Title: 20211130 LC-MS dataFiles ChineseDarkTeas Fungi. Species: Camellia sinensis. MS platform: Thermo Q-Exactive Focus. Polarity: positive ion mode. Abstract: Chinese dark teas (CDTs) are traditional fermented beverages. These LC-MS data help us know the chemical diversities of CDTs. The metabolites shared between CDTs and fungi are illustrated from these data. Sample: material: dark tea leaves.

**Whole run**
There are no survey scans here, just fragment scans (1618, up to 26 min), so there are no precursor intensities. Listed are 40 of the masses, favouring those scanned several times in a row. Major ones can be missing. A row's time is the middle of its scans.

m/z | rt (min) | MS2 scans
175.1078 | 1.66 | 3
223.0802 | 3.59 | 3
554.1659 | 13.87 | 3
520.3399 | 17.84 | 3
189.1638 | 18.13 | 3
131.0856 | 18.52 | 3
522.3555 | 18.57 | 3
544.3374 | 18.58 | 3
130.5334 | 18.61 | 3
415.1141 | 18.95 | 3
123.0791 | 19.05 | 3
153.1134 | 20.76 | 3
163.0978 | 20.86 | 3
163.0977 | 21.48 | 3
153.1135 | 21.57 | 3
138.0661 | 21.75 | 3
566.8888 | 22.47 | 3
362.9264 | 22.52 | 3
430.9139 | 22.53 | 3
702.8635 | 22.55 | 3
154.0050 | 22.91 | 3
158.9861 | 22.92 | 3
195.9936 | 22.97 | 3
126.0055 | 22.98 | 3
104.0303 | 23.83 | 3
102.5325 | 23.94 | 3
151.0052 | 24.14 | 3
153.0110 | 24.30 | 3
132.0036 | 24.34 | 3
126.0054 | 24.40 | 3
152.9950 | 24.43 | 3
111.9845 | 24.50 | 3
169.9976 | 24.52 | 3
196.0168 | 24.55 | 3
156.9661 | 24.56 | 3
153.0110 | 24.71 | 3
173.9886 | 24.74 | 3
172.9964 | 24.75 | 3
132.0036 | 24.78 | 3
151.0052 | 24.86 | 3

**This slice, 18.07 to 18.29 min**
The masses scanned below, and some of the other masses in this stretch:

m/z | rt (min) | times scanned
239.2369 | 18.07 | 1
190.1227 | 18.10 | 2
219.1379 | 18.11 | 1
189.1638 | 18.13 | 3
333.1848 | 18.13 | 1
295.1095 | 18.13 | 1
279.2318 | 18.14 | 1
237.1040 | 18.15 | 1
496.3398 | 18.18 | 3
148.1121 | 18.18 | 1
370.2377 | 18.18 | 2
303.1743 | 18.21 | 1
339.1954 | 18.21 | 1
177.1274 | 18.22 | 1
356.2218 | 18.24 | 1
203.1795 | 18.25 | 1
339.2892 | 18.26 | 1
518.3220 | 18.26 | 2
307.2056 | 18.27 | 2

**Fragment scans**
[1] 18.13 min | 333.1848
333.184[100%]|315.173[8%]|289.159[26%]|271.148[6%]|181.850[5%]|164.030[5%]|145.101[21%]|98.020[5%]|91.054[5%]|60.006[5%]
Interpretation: Ion formula C23H25O2+; adduct and structure open. Estimated probability 0.96.
Peak assignments: 333.184: precursor; 289.159: C21H21O+ loss of C2H4O; 271.148: C21H19+ loss of C2H6O2; 145.101: C11H13+; 91.054: C7H7+

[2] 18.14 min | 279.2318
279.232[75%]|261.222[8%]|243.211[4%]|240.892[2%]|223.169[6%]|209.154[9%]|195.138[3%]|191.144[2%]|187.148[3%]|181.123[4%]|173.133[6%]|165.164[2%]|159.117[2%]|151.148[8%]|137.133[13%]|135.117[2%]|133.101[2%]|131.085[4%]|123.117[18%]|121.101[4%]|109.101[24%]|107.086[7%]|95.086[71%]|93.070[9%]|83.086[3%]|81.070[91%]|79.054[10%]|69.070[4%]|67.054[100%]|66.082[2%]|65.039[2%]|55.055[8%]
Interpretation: Ion formula C18H31O2+; adduct and structure open. Estimated probability 1.00. Class: Fatty Acyls.
Peak assignments: 279.232: precursor; 261.222: C18H29O+ loss of H2O; 243.211: C18H27+ loss of 2 H2O; 223.169: C14H23O2+ loss of C4H8; 209.154: C13H21O2+ loss of C5H10; 151.148: C11H19+; 137.133: C10H17+; 123.117: C9H15+; 109.101: C8H13+; 107.086: C8H11+; 95.086: C7H11+; 93.070: C7H9+; 81.070: C6H9+; 79.054: C6H7+; 67.054: C5H7+; 55.055: C4H7+

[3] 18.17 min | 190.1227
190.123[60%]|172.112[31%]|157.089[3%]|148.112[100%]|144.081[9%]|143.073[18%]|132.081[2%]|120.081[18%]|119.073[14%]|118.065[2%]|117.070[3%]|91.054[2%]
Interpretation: Likely formula C12H15NO ([M+H]+, ion C12H16NO+). Estimated probability 0.91.
Peak assignments: 190.123: precursor; 172.112: C12H14N+ loss of H2O; 148.112: C10H14N+ loss of C2H2O; 144.081: C10H10N+ loss of C2H6O; 143.073: C10H9N+•; 120.081: C8H10N+ loss of C4H6O; 119.073: C8H9N+•

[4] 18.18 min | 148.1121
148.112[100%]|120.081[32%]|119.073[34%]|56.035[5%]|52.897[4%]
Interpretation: Likely formula C10H13N ([M+H]+, ion C10H14N+). Estimated probability 0.92.
Chance of each structure: 2-(N-ethylanilino)ethanol, CCN(CCO)c1ccccc1 as [M+H-H2O]+ (0.12); 1-(3-ethylphenyl)aziridine, CCc1cccc(N2CC2)c1 as [M+H]+ (0.04); something else (0.84)
Peak assignments: 148.112: precursor; 120.081: C8H10N+ loss of C2H4; 119.073: C8H9N+•

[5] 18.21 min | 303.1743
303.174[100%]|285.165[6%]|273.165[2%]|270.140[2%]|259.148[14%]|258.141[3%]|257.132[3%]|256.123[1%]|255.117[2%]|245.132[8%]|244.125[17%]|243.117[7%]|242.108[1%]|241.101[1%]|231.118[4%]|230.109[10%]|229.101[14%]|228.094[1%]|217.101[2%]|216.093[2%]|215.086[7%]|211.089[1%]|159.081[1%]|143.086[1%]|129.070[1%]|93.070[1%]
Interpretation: Ion formula C22H23O+; adduct and structure open. Estimated probability 0.98.
Peak assignments: 303.174: precursor; 285.165: C22H21+ loss of H2O; 273.165: C21H21+ loss of CH2O; 270.140: C21H18+•; 259.148: C20H19+ loss of C2H4O; 258.141: C20H18+•; 257.132: C20H17+ loss of C2H6O; 255.117: C20H15+; 245.132: C19H17+ loss of C3H6O; 244.125: C19H16+•; 243.117: C19H15+ loss of C3H8O; 241.101: C19H13+; 231.118: C18H15+ loss of C4H8O; 230.109: C18H14+•; 229.101: C18H13+ loss of C4H10O; 217.101: C17H13+ loss of C5H10O; 216.093: C17H12+•; 215.086: C17H11+ loss of C5H12O; 159.081: C11H11O+; 143.086: C11H11+

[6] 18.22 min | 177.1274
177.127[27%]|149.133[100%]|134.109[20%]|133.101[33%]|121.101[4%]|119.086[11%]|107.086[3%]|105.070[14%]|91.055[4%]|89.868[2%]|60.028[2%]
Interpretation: Ion formula C12H17O+; adduct and structure open. Estimated probability 1.00. Class: Benzene and substituted derivatives.
Peak assignments: 177.127: precursor; 149.133: C11H17+ loss of CO; 134.109: C10H14+•; 133.101: C10H13+ loss of C2H4O; 121.101: C9H13+ loss of C3H4O; 119.086: C9H11+ loss of C3H6O; 105.070: C8H9+ loss of C4H8O

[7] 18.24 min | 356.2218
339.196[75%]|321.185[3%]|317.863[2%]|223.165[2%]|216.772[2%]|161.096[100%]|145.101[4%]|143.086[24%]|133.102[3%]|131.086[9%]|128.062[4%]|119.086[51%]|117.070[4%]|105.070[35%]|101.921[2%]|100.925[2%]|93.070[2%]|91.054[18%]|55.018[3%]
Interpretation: Ion formula C22H30NO3+; adduct and structure open. Estimated probability 1.00.
Peak assignments: 339.196: C22H27O3+ loss of NH3; 161.096: C11H13O+; 143.086: C11H11+; 131.086: C10H11+; 119.086: C9H11+; 117.070: C9H9+; 105.070: C8H9+; 91.054: C7H7+

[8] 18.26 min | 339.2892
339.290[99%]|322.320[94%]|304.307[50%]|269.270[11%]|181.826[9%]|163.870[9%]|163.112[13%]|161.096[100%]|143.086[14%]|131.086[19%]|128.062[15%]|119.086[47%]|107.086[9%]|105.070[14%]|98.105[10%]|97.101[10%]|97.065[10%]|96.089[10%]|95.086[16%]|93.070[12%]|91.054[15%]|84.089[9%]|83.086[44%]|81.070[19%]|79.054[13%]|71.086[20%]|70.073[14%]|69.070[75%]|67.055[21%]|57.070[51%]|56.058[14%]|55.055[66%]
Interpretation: Ion formula C21H39O3+; adduct and structure open. Estimated probability 0.96.
Peak assignments: 339.290: precursor; 163.112: C11H15O+; 161.096: C11H13O+; 143.086: C11H11+; 131.086: C10H11+; 119.086: C9H11+; 107.086: C8H11+; 105.070: C8H9+; 97.101: C7H13+; 97.065: C6H9O+; 95.086: C7H11+; 93.070: C7H9+; 91.054: C7H7+; 83.086: C6H11+; 81.070: C6H9+; 79.054: C6H7+; 71.086: C5H11+; 69.070: C5H9+; 67.055: C5H7+; 57.070: C4H9+; 55.055: C4H7+

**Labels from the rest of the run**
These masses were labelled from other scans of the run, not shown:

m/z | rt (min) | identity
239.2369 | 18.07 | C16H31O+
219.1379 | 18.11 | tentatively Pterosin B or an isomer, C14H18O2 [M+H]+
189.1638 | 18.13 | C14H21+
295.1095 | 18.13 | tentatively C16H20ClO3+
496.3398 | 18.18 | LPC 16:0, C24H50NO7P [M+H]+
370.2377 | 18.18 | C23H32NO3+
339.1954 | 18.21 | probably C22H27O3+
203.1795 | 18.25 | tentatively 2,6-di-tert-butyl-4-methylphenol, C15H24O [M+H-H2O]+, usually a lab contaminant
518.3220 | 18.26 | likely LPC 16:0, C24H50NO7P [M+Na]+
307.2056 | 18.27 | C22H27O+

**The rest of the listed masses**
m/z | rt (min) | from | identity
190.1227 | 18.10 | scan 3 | probably C12H15NO [M+H]+
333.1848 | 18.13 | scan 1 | C23H25O2+
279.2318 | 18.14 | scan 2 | C18H31O2+
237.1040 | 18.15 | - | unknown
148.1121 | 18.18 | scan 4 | probably C10H13N [M+H]+
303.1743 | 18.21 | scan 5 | C22H23O+
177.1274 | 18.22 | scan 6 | C12H17O+
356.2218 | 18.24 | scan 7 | C22H30NO3+
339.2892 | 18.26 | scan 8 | C21H39O3+